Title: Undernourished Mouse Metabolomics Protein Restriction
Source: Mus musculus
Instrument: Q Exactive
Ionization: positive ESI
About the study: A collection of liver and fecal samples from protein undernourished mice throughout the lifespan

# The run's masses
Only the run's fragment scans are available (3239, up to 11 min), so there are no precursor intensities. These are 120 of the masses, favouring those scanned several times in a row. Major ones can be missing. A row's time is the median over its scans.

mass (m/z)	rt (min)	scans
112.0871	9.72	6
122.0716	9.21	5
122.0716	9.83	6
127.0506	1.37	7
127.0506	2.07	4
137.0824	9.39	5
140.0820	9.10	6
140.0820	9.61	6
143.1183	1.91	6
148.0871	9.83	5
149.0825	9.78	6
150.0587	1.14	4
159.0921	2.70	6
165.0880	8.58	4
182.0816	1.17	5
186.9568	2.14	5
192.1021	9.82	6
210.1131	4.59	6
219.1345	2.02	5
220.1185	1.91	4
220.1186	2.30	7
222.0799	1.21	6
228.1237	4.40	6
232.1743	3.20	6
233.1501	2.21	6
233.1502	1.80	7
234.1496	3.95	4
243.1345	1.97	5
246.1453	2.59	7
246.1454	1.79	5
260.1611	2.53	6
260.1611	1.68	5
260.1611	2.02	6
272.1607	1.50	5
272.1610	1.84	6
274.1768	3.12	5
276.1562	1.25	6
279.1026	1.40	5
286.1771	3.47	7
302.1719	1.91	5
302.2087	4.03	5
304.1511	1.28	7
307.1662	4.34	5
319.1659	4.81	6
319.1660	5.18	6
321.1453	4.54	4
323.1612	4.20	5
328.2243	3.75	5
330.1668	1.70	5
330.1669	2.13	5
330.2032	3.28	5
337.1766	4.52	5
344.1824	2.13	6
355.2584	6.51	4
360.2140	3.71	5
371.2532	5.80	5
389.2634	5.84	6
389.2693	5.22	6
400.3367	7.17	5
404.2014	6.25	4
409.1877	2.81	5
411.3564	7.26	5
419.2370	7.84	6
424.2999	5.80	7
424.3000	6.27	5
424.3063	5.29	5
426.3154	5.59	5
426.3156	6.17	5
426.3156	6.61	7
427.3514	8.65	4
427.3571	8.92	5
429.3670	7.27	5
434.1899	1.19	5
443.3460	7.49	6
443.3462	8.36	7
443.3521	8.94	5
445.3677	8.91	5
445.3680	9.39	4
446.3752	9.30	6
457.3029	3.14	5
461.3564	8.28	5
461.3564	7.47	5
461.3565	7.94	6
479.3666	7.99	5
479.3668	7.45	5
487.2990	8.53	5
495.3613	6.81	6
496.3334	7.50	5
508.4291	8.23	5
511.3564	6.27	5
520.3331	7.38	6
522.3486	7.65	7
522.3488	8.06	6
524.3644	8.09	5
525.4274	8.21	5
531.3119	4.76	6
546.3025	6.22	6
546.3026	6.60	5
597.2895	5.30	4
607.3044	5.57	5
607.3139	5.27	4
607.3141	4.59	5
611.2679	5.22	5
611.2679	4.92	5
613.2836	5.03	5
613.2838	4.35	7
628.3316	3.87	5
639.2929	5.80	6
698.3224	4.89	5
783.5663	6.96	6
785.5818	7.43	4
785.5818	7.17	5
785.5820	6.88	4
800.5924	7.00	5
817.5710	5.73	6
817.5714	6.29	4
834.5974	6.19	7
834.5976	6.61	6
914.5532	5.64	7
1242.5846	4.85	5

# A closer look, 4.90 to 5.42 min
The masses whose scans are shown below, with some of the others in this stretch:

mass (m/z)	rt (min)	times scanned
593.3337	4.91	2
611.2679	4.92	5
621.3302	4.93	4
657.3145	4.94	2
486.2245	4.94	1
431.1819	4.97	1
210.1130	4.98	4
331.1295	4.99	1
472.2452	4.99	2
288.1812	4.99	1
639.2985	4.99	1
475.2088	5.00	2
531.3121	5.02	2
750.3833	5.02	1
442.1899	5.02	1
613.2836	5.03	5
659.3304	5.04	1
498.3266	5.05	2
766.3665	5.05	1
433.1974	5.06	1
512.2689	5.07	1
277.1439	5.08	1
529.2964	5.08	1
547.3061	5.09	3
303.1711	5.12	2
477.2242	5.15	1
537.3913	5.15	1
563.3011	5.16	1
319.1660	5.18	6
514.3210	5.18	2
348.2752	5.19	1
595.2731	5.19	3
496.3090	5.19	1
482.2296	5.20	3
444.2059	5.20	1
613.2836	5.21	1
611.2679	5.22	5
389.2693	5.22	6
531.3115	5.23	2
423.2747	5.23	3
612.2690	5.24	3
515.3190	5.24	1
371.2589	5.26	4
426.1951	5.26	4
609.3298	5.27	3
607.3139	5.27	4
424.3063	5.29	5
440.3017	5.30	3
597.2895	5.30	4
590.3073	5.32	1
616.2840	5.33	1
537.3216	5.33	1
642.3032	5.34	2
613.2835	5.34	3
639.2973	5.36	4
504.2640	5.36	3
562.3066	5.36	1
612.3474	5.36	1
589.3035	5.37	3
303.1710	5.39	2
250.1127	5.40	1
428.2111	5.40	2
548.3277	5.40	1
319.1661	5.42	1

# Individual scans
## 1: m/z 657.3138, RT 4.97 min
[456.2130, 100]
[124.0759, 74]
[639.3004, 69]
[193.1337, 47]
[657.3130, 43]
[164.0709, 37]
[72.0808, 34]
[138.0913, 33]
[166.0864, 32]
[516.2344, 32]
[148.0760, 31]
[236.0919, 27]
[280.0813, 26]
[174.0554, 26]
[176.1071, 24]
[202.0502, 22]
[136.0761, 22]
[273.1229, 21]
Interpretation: Likely formula C33H44N4O10 ([M+H]+, ion C33H45N4O10+). (p = 0.93). Class: Tetrapyrroles and derivatives.
Peak assignments: 72.0808: C4H10N+; 124.0759: C7H10NO+; 136.0761: C8H10NO+; 138.0913: C8H12NO+; 148.0760: C9H10NO+; 164.0709: C9H10NO2+; 166.0864: C9H12NO2+; 174.0554: C10H8NO2+; 176.1071: C11H14NO+; 193.1337: C11H17N2O+; 202.0502: C11H8NO3+; 236.0919: C12H14NO4+; 273.1229: C15H17N2O3+; 280.0813: C13H14NO6+; 456.2130: C24H30N3O6+; 516.2344: C26H34N3O8+ (C7H11NO2 lost); 657.3130: C33H45N4O10+ (precursor)

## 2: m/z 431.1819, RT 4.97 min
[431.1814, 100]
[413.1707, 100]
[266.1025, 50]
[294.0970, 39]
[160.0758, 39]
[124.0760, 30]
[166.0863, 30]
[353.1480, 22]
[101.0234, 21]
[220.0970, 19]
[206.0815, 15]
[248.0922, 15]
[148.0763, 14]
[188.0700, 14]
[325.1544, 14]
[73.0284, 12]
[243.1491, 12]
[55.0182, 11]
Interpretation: Likely formula C22H26N2O7 ([M+H]+, ion C22H27N2O7+). (p = 0.80).
Peak assignments: 55.0182: C3H3O+; 73.0284: C3H5O2+; 101.0234: C4H5O3+; 124.0760: C7H10NO+; 148.0763: C9H10NO+; 160.0758: C10H10NO+; 166.0863: C9H12NO2+; 188.0700: C11H10NO2+; 206.0815: C11H12NO3+; 220.0970: C12H14NO3+; 243.1491: C15H19N2O+ (C7H8O6 lost); 248.0922: C13H14NO4+ (C9H13NO3 lost); 266.1025: C13H16NO5+ (C9H11NO2 lost); 294.0970: C14H16NO6+ (C8H11NO lost); 325.1544: C19H21N2O3+ (C3H6O4 lost); 353.1480: C17H23NO7+•; 413.1707: C22H25N2O6+ (H2O lost); 431.1814: C22H27N2O7+ (precursor)

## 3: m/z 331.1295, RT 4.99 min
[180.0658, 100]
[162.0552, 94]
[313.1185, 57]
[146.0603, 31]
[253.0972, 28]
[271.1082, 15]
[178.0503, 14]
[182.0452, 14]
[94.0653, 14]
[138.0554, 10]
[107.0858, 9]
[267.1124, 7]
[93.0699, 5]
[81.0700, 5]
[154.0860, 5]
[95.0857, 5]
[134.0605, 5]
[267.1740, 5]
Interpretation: Likely formula C17H18N2O5 ([M+H]+, ion C17H19N2O5+). (p = 0.81).
Peak assignments: 81.0700: C6H9+; 93.0699: C7H9+; 94.0653: C6H8N+; 95.0857: C7H11+; 107.0858: C8H11+; 134.0605: C8H8NO+ (C9H11NO4 lost); 138.0554: C7H8NO2+ (C10H11NO3 lost); 146.0603: C9H8NO+ (C8H11NO4 lost); 154.0860: C8H12NO2+ (C9H7NO3 lost); 162.0552: C9H8NO2+ (C8H11NO3 lost); 178.0503: C9H8NO3+ (C8H11NO2 lost); 180.0658: C9H10NO3+ (C8H9NO2 lost); 182.0452: C8H8NO4+ (C9H11NO lost); 253.0972: C15H13N2O2+ (C2H6O3 lost); 267.1124: C16H15N2O2+ (CH2O2 + H2O lost); 271.1082: C15H15N2O3+ (C2H4O2 lost); 313.1185: C17H17N2O4+ (H2O lost)

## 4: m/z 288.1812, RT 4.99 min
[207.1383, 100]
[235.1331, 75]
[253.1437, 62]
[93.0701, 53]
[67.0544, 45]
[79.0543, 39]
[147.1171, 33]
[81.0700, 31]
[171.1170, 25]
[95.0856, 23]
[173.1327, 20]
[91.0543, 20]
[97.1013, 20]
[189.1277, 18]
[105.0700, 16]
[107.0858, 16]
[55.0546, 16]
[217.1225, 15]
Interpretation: Composition C14H26NO5+; not identified further. (p = 1.00).
Peak assignments: 55.0546: C4H7+; 67.0544: C5H7+; 79.0543: C6H7+; 81.0700: C6H9+; 91.0543: C7H7+; 93.0701: C7H9+ (C7H17NO5 lost); 95.0856: C7H11+ (C7H15NO5 lost); 97.1013: C7H13+ (C7H13NO5 lost); 105.0700: C8H9+; 107.0858: C8H11+ (C6H15NO5 lost); 147.1171: C11H15+; 171.1170: C13H15+; 173.1327: C13H17+; 189.1277: C13H17O+; 207.1383: C13H19O2+; 217.1225: C14H17O2+; 235.1331: C14H19O3+ (2 H2O + NH3 lost); 253.1437: C14H21O4+ (H2O + NH3 lost)

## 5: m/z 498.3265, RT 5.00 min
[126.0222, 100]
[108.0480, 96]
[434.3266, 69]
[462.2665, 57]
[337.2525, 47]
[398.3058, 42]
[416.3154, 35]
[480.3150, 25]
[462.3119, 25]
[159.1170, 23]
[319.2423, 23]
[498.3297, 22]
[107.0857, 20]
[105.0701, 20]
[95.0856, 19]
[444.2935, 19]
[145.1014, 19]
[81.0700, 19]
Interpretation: Likely formula C27H47NO5S ([M+H]+, ion C27H48NO5S+). (p = 0.86).
Peak assignments: 81.0700: C6H9+; 95.0856: C7H11+; 105.0701: C8H9+; 107.0857: C8H11+; 108.0480: C3H10NOS+; 126.0222: C2H8NO3S+; 145.1014: C11H13+; 159.1170: C12H15+; 319.2423: C24H31+; 337.2525: C24H33O+; 398.3058: C26H40NO2+; 416.3154: C26H42NO3+; 434.3266: C26H44NO4+ (CH4OS lost); 444.2935: C27H42NO2S+ (3 H2O lost); 480.3150: C27H46NO4S+ (H2O lost); 498.3297: C27H48NO5S+ (precursor)
Possible structures for C27H47NO5S [M+H]+ (probability): CC(CCC(=O)NCCS(C)=O)C1CCC2C3C(O)C(O)C4CC(O)CCC4(C)C3CCC12C (in silico): 0.17; CC(CCC(=O)NCCS(C)=O)C1CCC2C3C(O)CC4CC(O)CCC4(C)C3CC(O)C12C: 0.05; something else: 0.78

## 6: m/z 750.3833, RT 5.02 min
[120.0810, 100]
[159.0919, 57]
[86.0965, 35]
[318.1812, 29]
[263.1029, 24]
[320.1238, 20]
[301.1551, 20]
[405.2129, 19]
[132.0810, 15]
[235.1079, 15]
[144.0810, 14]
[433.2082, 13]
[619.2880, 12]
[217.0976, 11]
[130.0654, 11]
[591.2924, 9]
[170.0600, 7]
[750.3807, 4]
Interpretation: Likely formula C38H51N7O9 ([M+H]+, ion C38H52N7O9+). (p = 0.94). Class: Polypeptides.
Peak assignments: 86.0965: C5H12N+; 120.0810: C8H10N+; 130.0654: C9H8N+; 132.0810: C9H10N+; 144.0810: C10H10N+; 159.0919: C10H11N2+; 170.0600: C11H8NO+; 217.0976: C12H13N2O2+; 235.1079: C12H15N2O3+; 263.1029: C13H15N2O4+; 301.1551: C17H21N2O3+; 318.1812: C17H24N3O3+; 320.1238: C15H18N3O5+; 433.2082: C21H29N4O6+; 591.2924: C31H39N6O6+ (C7H13NO3 lost); 619.2880: C32H39N6O7+ (C6H13NO2 lost); 750.3807: C38H52N7O9+ (precursor)

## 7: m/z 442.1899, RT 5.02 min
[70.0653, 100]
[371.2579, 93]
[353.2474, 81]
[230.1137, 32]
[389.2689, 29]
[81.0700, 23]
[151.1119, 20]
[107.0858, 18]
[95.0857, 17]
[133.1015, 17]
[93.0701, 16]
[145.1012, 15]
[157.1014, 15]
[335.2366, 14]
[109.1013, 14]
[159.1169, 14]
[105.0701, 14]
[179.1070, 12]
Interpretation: Low-mass fragments fit 159.1169 C12H15+, 157.1014 C12H13+, 151.1119 C10H15O+, 145.1012 C11H13+, 133.1015 C10H13+, 109.1013 C8H13+, 107.0858 C8H11+, 105.0701 C8H9+, 95.0857 C7H11+, 93.0701 C7H9+, 81.0700 C6H9+, 70.0653 C4H8N+.

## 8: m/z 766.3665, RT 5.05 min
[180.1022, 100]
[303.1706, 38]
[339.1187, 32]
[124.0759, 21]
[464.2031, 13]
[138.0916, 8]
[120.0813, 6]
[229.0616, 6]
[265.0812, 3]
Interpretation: Low-mass fragments fit 138.0916 C8H12NO+, 124.0759 C7H10NO+, 120.0813 C8H10N+.

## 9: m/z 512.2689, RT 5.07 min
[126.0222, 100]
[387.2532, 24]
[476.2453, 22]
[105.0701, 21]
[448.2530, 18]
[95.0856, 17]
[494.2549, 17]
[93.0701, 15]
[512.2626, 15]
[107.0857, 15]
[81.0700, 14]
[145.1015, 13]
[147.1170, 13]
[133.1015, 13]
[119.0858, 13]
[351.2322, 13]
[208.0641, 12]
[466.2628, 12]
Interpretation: Composition C26H42NO7S+; not identified further. (p = 0.99). Class: Steroids and steroid derivatives.
Peak assignments: 81.0700: C6H9+; 93.0701: C7H9+; 95.0856: C7H11+; 105.0701: C8H9+; 107.0857: C8H11+; 119.0858: C9H11+; 126.0222: C2H8NO3S+; 133.1015: C10H13+; 145.1015: C11H13+; 147.1170: C11H15+; 208.0641: C7H14NO4S+; 351.2322: C24H31O2+; 387.2532: C24H35O4+ (C2H7NO3S lost); 448.2530: C25H38NO4S+ (CH2O2 + H2O lost); 466.2628: C25H40NO5S+ (CH2O2 lost); 476.2453: C26H38NO5S+ (2 H2O lost); 512.2626: C26H42NO7S+ (precursor)

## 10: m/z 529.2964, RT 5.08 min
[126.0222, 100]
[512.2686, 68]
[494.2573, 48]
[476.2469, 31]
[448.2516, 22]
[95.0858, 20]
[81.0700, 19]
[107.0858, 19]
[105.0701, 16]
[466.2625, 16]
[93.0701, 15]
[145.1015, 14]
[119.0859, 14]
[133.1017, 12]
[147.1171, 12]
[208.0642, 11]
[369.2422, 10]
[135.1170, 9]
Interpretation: Likely formula C26H41NO7S ([M+NH4]+, ion C26H45N2O7S+). (p = 0.92).
Peak assignments: 81.0700: C6H9+; 93.0701: C7H9+; 95.0858: C7H11+; 105.0701: C8H9+; 107.0858: C8H11+; 119.0859: C9H11+; 126.0222: C2H8NO3S+; 133.1017: C10H13+; 135.1170: C10H15+; 145.1015: C11H13+; 147.1171: C11H15+; 208.0642: C7H14NO4S+; 448.2516: C25H38NO4S+; 466.2625: C25H40NO5S+ (CH5NO2 lost); 476.2469: C26H38NO5S+ (2 H2O + NH3 lost); 494.2573: C26H40NO6S+ (H2O + NH3 lost); 512.2686: C26H42NO7S+ (NH3 lost)

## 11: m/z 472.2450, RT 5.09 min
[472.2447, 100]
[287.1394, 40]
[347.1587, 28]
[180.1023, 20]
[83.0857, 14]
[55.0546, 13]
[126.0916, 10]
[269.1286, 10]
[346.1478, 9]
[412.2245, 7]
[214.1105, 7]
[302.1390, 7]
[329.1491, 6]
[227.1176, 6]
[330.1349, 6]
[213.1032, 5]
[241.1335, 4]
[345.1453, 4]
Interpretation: Composition C25H34N3O6+; not identified further. (p = 0.95).
Peak assignments: 55.0546: C4H7+; 83.0857: C6H11+; 126.0916: C7H12NO+; 180.1023: C10H14NO2+; 213.1032: C13H13N2O+; 214.1105: C13H14N2O+•; 227.1176: C14H15N2O+; 241.1335: C15H17N2O+; 269.1286: C16H17N2O2+; 287.1394: C16H19N2O3+ (C9H15NO3 lost); 302.1390: C17H20NO4+ (C8H14N2O2 lost); 329.1491: C18H21N2O4+ (C7H13NO2 lost); 330.1349: C18H20NO5+ (C7H14N2O lost); 345.1453: C18H21N2O5+ (C7H13NO lost); 412.2245: C23H30N3O4+ (C2H4O2 lost); 472.2447: C25H34N3O6+ (precursor)

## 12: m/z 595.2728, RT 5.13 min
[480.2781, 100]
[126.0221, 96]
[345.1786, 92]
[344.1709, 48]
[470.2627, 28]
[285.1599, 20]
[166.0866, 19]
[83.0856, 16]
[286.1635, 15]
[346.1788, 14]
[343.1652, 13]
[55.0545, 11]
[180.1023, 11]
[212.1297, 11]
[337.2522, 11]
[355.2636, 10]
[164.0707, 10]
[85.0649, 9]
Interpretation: Likely formula C26H43NO9S2 ([M+NH4]+, ion C26H47N2O9S2+). (p = 0.87). Class: Steroids and steroid derivatives. A better scan would help confirm this.
Peak assignments: 55.0545: C4H7+; 83.0856: C6H11+; 85.0649: C5H9O+; 126.0221: C2H8NO3S+; 164.0707: C9H10NO2+; 166.0866: C9H12NO2+; 180.1023: C10H14NO2+; 285.1599: C17H21N2O2+; 286.1635: C18H24NS+; 355.2636: C24H35O2+
Possible structures for C26H43NO9S2 [M+NH4]+ (probability): CC(CCC(=O)NCCS(=O)(=O)O)C1CCC2C3C(OS(=O)(=O)O)CC4CC(=O)CCC4(C)C3CCC12C (in silico): 0.15; something else: 0.85

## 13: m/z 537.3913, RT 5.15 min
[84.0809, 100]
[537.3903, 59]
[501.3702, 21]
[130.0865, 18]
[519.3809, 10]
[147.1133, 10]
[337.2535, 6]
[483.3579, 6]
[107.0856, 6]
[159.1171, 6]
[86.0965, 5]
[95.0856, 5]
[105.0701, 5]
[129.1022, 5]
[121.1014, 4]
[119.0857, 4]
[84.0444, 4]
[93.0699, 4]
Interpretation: Formula C30H52N2O6, ion [M+H]+. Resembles Lys-CA (CC(CCC(=O)NC(CCCCN)C(=O)O)C1CCC2C3C(O)CC4CC(O)CCC4(C)C3CC(O)C12C) but not peak for peak; possibly an isomer. Could also be Lys-bMCA (CC(CCC(=O)NC(CCCCN)C(=O)O)C1CCC2C3C(O)C(O)C4CC(O)CCC4(C)C3CCC12C).
Peak assignments: 84.0809: C5H10N+; 86.0965: C5H12N+; 93.0699: C7H9+; 95.0856: C7H11+; 105.0701: C8H9+; 107.0856: C8H11+; 119.0857: C9H11+; 121.1014: C9H13+; 129.1022: C6H13N2O+; 130.0865: C6H12NO2+; 147.1133: C6H15N2O2+; 159.1171: C12H15+; 483.3579: C30H47N2O3+ (3 H2O lost); 501.3702: C30H49N2O4+ (2 H2O lost); 519.3809: C30H51N2O5+ (H2O lost); 537.3903: C30H53N2O6+ (precursor)

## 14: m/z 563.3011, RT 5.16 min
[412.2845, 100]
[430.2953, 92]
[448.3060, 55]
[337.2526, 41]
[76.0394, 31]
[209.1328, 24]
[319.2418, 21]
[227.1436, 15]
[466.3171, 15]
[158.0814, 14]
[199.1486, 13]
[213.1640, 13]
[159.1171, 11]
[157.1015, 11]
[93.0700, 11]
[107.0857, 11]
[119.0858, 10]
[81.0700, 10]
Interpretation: Composition C26H47N2O9S+; not identified further.

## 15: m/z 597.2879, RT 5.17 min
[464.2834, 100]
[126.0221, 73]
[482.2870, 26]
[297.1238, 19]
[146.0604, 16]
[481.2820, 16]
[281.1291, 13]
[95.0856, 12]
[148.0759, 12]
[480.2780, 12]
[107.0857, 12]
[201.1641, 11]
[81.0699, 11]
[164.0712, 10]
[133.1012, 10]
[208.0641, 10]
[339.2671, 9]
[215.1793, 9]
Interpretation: Composition C26H49N2O9S2+; not identified further. (p = 0.99). Class: Steroids and steroid derivatives.
Peak assignments: 81.0699: C6H9+; 95.0856: C7H11+; 107.0857: C8H11+; 126.0221: C2H8NO3S+; 133.1012: C10H13+; 146.0604: C9H8NO+; 148.0759: C9H10NO+; 164.0712: C9H10NO2+; 201.1641: C15H21+; 208.0641: C7H14NO4S+; 215.1793: C16H23+; 281.1291: C17H17N2O2+; 297.1238: C17H17N2O3+; 482.2870: C26H42O8+•

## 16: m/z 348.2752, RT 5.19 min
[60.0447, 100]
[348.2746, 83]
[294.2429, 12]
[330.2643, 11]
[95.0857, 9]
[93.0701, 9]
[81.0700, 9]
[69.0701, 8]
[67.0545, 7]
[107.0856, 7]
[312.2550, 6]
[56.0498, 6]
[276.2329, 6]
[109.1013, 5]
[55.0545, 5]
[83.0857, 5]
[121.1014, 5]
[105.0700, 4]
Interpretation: Composition C18H38NO5+; not identified further. (p = 1.00).
Peak assignments: 55.0545: C4H7+; 56.0498: C3H6N+; 60.0447: C2H6NO+; 67.0545: C5H7+; 69.0701: C5H9+; 81.0700: C6H9+; 83.0857: C6H11+; 93.0701: C7H9+; 95.0857: C7H11+; 105.0700: C8H9+; 107.0856: C8H11+; 109.1013: C8H13+; 121.1014: C9H13+; 276.2329: C18H30NO+; 294.2429: C18H32NO2+ (3 H2O lost); 312.2550: C18H34NO3+ (2 H2O lost); 330.2643: C18H36NO4+ (H2O lost); 348.2746: C18H38NO5+ (precursor)

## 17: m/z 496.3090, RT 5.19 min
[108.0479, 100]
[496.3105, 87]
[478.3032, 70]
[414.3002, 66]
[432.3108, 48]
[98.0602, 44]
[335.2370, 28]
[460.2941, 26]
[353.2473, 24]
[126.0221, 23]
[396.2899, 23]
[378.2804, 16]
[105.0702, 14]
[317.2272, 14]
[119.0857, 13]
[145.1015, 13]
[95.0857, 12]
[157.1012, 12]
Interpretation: Likely formula C27H45NO5S ([M+H]+, ion C27H46NO5S+). (p = 0.87). Class: Steroids and steroid derivatives.
Peak assignments: 95.0857: C7H11+; 98.0602: C5H8NO+; 105.0702: C8H9+; 108.0479: C3H10NOS+; 119.0857: C9H11+; 126.0221: C2H8NO3S+; 145.1015: C11H13+; 157.1012: C12H13+; 317.2272: C24H29+; 335.2370: C24H31O+; 353.2473: C24H33O2+; 378.2804: C26H36NO+; 396.2899: C26H38NO2+; 414.3002: C26H40NO3+; 432.3108: C26H42NO4+ (CH4OS lost); 496.3105: C27H46NO5S+ (precursor)

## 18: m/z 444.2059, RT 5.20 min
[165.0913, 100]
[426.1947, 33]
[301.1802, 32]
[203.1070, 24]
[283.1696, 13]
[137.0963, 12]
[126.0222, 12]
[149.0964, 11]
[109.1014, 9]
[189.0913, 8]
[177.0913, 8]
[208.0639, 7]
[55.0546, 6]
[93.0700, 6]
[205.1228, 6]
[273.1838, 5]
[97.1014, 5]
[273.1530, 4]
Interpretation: Tentative composition C21H34NO7S+. This ion alone may not settle the call. (p = 0.82).
Peak assignments: 55.0546: C4H7+; 93.0700: C7H9+; 97.1014: C7H13+; 109.1014: C8H13+; 126.0222: C2H8NO3S+; 137.0963: C9H13O+; 149.0964: C10H13O+; 165.0913: C10H13O2+; 177.0913: C11H13O2+; 189.0913: C12H13O2+; 203.1070: C13H15O2+; 205.1228: C13H17O2+; 208.0639: C7H14NO4S+; 273.1530: C14H25O3S+ (C7H9NO4 lost); 283.1696: C19H23O2+; 301.1802: C19H25O3+; 426.1947: C21H32NO6S+ (H2O lost)

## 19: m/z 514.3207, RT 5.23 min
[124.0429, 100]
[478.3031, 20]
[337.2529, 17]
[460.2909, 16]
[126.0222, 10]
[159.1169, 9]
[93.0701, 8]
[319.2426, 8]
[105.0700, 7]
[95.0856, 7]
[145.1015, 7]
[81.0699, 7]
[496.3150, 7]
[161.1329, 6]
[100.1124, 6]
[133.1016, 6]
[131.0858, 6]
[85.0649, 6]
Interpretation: Likely formula C27H47NO6S ([M+H]+, ion C27H48NO6S+). (p = 0.95). Class: Steroids and steroid derivatives.
Peak assignments: 81.0699: C6H9+; 85.0649: C5H9O+; 93.0701: C7H9+; 95.0856: C7H11+; 100.1124: C6H14N+; 105.0700: C8H9+; 124.0429: C3H10NO2S+; 126.0222: C2H8NO3S+; 131.0858: C10H11+; 133.1016: C10H13+; 145.1015: C11H13+; 159.1169: C12H15+; 161.1329: C12H17+; 319.2426: C24H31+; 337.2529: C24H33O+
Possible structures for C27H47NO6S [M+H]+ (probability): CC(CCC(=O)NCCS(C)(=O)=O)C1CCC2C3C(O)CC4CC(O)CCC4(C)C3CC(O)C12C: 0.45; CC(CCC(=O)NCCS(C)(=O)=O)C1CCC2C3C(O)C(O)C4CC(O)CCC4(C)C3CCC12C (in silico): 0.04; something else: 0.51

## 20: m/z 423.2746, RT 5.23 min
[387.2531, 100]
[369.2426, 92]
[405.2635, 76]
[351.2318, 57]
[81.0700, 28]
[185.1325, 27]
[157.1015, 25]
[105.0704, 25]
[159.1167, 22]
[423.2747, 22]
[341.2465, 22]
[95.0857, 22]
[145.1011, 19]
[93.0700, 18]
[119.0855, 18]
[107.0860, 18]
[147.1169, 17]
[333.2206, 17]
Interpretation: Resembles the [M+H]+ spectrum of a known compound (CC(CCC(=O)O)C1CCC2C3C(=O)C(O)C4CC(O)CCC4(C)C3CCC12C, m/z 407.2792); the precursor differs by +O. Likely C24H38O6, observed as [M+H]+. Likely change: an extra oxygen (hydroxylated or oxidized form). The formula is firmer than the structure.
Peak assignments: 81.0700: C6H9+; 93.0700: C7H9+; 95.0857: C7H11+; 105.0704: C8H9+; 107.0860: C8H11+; 119.0855: C9H11+; 145.1011: C11H13+; 147.1169: C11H15+; 157.1015: C12H13+; 159.1167: C12H15+; 185.1325: C14H17+; 333.2206: C24H29O+; 351.2318: C24H31O2+; 369.2426: C24H33O3+ (3 H2O lost); 387.2531: C24H35O4+ (2 H2O lost); 405.2635: C24H37O5+ (H2O lost); 423.2747: C24H39O6+ (precursor)

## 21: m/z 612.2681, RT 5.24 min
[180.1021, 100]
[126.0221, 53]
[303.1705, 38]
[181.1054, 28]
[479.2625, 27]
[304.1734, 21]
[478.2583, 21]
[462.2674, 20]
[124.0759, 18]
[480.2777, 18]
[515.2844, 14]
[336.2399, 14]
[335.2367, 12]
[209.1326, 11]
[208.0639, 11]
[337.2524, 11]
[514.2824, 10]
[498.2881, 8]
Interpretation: Tentative composition C33H39N3NaO7+. This ion alone may not settle the call. (p = 0.86).
Peak assignments: 124.0759: C7H10NO+; 180.1021: C10H14NO2+; 208.0639: C13H8N2O+•; 209.1326: C16H17+; 303.1705: C17H23N2O3+; 304.1734: C12H27NNaO6+; 335.2367: C24H31O+; 337.2524: C24H33O+; 462.2674: C32H34N2O+•; 480.2777: C32H36N2O2+•

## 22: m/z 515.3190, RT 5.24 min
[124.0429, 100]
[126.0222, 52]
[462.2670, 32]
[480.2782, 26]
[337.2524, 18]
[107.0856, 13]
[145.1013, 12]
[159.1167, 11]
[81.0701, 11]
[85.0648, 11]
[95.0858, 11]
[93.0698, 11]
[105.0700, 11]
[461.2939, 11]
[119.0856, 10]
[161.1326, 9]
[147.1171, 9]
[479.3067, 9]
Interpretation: Low-mass fragments fit 161.1326 C12H17+, 159.1167 C12H15+, 147.1171 C11H15+, 145.1013 C11H13+, 119.0856 C9H11+, 107.0856 C8H11+, 105.0700 C8H9+, 95.0858 C7H11+, 93.0698 C7H9+, 85.0648 C5H9O+, 81.0701 C6H9+.

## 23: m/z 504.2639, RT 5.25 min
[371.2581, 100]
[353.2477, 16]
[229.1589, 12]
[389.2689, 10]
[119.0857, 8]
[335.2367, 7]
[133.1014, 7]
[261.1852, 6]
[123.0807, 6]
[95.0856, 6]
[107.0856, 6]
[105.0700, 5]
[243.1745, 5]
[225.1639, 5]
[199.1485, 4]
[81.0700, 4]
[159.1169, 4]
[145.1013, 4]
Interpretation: Composition C24H42NO8S+; not identified further.

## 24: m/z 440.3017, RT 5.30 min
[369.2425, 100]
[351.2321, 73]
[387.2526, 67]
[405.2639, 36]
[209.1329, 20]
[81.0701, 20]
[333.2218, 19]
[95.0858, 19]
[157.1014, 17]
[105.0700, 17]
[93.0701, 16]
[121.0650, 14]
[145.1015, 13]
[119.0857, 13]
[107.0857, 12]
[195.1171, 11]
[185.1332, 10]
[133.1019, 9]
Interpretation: Comes out with scan 20, and the two masses fit one molecule, C24H38O6, as [M+H]+ there and [M+NH4]+ here. So this ion is probably C24H42NO6+.
Peak assignments: 81.0701: C6H9+; 93.0701: C7H9+; 95.0858: C7H11+; 105.0700: C8H9+; 107.0857: C8H11+; 119.0857: C9H11+; 121.0650: C8H9O+; 133.1019: C10H13+; 145.1015: C11H13+; 157.1014: C12H13+; 185.1332: C14H17+; 195.1171: C15H15+; 209.1329: C16H17+; 351.2321: C24H31O2+; 369.2425: C24H33O3+; 387.2526: C24H35O4+ (2 H2O + NH3 lost); 405.2639: C24H37O5+ (H2O + NH3 lost)
Possible structures for C24H38O6 [M+NH4]+ (probability): CC(CCC(=O)O)C1CCC2C3C(=O)C(O)C4CC(O)CCC4(C)C3CC(O)C12C: 0.15; CC(CCC(=O)O)C1CCC2C3C(O)CC4CC(=O)C(O)CC4(C)C3CC(O)C12C: 0.03; something else: 0.82

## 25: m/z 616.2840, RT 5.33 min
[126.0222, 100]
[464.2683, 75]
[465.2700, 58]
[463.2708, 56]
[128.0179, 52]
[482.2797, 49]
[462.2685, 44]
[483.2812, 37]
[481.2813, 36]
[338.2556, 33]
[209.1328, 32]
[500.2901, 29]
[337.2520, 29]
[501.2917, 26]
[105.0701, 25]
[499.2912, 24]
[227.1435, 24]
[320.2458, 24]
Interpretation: Low-mass fragments fit 105.0701 C8H9+. Formula candidates: C33H41F3N3O3S+ 0.21.

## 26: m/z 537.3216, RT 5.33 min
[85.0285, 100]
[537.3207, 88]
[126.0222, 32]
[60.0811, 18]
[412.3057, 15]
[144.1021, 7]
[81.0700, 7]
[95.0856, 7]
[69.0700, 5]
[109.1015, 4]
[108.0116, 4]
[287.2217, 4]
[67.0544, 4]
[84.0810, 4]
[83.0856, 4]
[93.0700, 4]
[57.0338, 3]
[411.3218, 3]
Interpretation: Likely formula C25H48N2O8S ([M+H]+, ion C25H49N2O8S+). (p = 0.99).
Peak assignments: 60.0811: C3H10N+; 67.0544: C5H7+; 69.0700: C5H9+; 81.0700: C6H9+; 84.0810: C5H10N+; 85.0285: C4H5O2+; 95.0856: C7H11+; 108.0116: C2H6NO2S+; 109.1015: C8H13+; 126.0222: C2H8NO3S+; 144.1021: C7H14NO2+; 287.2217: C16H31O4+; 412.3057: C23H42NO5+ (C2H7NO3S lost); 537.3207: C25H49N2O8S+ (precursor)
Possible structures for C25H48N2O8S [M+H]+ (probability): C[N+](C)(C)CC(CC(=O)[O-])OC(=O)CCCCCCCCCCCCCCC(=O)NCCS(=O)(=O)O (in silico): 0.21; something else: 0.79

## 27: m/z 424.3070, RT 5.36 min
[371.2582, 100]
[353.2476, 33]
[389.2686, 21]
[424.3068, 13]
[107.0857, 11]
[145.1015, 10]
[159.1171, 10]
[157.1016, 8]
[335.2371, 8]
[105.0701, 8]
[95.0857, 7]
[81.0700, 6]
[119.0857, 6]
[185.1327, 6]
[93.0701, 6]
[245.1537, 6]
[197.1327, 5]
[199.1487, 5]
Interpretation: C24H38O5, seen as [M+NH4]+. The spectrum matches 3-Dehydrocholic acid, CC(CCC(=O)O)C1CCC2C3C(O)CC4CC(=O)CCC4(C)C3CC(O)C12C (MSI level 2). Compound class: Steroids and steroid derivatives.
Peak assignments: 81.0700: C6H9+; 93.0701: C7H9+; 95.0857: C7H11+; 105.0701: C8H9+; 107.0857: C8H11+; 119.0857: C9H11+; 145.1015: C11H13+; 157.1016: C12H13+; 159.1171: C12H15+; 185.1327: C14H17+; 197.1327: C15H17+; 199.1487: C15H19+; 335.2371: C24H31O+; 353.2476: C24H33O2+; 371.2582: C24H35O3+ (2 H2O + NH3 lost); 424.3068: C24H42NO5+ (precursor)

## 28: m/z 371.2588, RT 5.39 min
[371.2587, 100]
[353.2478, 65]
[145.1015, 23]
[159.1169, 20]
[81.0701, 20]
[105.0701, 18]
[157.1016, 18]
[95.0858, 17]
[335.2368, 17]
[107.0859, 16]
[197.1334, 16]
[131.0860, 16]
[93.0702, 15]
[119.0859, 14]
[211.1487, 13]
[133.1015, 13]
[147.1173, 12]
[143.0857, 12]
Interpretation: Comes out with scan 27, and the two masses fit one molecule, C24H38O5, as [M+NH4]+ there and [M+H-2H2O]+ here. So this ion is probably C24H35O3+.
Peak assignments: 81.0701: C6H9+; 93.0702: C7H9+; 95.0858: C7H11+; 105.0701: C8H9+; 107.0859: C8H11+; 119.0859: C9H11+; 131.0860: C10H11+; 133.1015: C10H13+; 143.0857: C11H11+; 145.1015: C11H13+; 147.1173: C11H15+; 157.1016: C12H13+; 159.1169: C12H15+; 197.1334: C15H17+ (C9H18O3 lost); 211.1487: C16H19+ (C8H16O3 lost); 335.2368: C24H31O+ (2 H2O lost); 353.2478: C24H33O2+ (H2O lost); 371.2587: C24H35O3+ (precursor)

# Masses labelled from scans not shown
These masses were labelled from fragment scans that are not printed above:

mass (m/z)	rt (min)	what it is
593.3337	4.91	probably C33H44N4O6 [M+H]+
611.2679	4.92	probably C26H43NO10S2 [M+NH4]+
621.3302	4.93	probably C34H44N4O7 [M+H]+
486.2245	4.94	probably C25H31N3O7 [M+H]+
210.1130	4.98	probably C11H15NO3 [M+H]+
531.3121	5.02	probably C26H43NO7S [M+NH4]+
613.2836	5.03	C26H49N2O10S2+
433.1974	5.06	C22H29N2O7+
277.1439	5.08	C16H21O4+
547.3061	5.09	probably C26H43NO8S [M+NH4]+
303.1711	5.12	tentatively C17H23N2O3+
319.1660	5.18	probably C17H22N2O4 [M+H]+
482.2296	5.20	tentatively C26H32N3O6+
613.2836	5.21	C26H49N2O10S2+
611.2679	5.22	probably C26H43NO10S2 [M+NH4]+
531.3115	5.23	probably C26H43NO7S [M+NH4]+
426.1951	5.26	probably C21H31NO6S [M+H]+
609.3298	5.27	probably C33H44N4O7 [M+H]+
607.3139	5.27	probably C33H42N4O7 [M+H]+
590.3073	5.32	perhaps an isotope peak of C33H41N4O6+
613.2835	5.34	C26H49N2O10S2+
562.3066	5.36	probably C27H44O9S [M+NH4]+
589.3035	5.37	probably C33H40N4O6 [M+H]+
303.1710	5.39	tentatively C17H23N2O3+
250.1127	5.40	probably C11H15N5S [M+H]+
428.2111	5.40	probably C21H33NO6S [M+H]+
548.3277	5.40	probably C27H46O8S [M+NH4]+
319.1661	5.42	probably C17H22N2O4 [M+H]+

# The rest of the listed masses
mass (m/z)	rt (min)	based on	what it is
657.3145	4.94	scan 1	probably C33H44N4O10 [M+H]+
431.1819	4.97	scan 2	probably C22H26N2O7 [M+H]+
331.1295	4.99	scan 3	probably C17H18N2O5 [M+H]+
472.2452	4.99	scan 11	C25H34N3O6+
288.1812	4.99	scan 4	C14H26NO5+
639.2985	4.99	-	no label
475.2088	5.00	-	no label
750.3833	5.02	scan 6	probably C38H51N7O9 [M+H]+
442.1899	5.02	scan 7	no label
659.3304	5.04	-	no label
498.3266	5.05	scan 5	probably C27H47NO5S [M+H]+
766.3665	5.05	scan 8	no label
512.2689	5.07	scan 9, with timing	probably [M+H-H2O]+ of the molecule that gives 547.3061 (C26H43NO8S)
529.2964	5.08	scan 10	probably C26H41NO7S [M+NH4]+
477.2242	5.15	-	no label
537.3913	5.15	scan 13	tentatively Lys-CA or an isomer, C30H52N2O6 [M+H]+
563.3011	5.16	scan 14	probably C26H47N2O9S+
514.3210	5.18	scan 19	probably C27H47NO6S [M+H]+
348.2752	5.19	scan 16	C18H38NO5+
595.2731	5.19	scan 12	probably C26H43NO9S2 [M+NH4]+
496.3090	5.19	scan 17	probably C27H45NO5S [M+H]+
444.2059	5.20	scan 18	tentatively C21H34NO7S+
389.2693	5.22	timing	probably [M+H-H2O]+ of the molecule that gives 424.3063 (putatively 3-Dehydrocholic acid)
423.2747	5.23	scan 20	probably C24H38O6 [M+H]+
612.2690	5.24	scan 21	tentatively C33H39N3NaO7+
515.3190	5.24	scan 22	no label
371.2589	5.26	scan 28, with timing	probably [M+H-2H2O]+ of the molecule that gives 424.3063 (putatively 3-Dehydrocholic acid)
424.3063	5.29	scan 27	putatively 3-Dehydrocholic acid, C24H38O5 [M+NH4]+
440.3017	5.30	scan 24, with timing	probably [M+NH4]+ of the molecule that gives 423.2747 (C24H38O6)
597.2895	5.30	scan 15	C26H49N2O9S2+
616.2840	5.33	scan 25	no label
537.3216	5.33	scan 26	probably C25H48N2O8S [M+H]+
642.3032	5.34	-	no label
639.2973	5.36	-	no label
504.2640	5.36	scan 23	probably C24H42NO8S+
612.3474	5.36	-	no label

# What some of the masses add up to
- At 5.09 min, 2 masses probably come from one molecule, C26H43NO8S: 547.3061 [M+NH4]+ and 512.2689 [M+H-H2O]+.
- At 5.23 min, 2 masses probably come from one molecule, C24H38O6: 423.2747 [M+H]+ and 440.3017 [M+NH4]+.
- At 5.29 min, 3 masses probably come from one molecule, putatively 3-Dehydrocholic acid (C24H38O5): 424.3063 [M+NH4]+, 389.2693 [M+H-H2O]+ and 371.2589 [M+H-2H2O]+.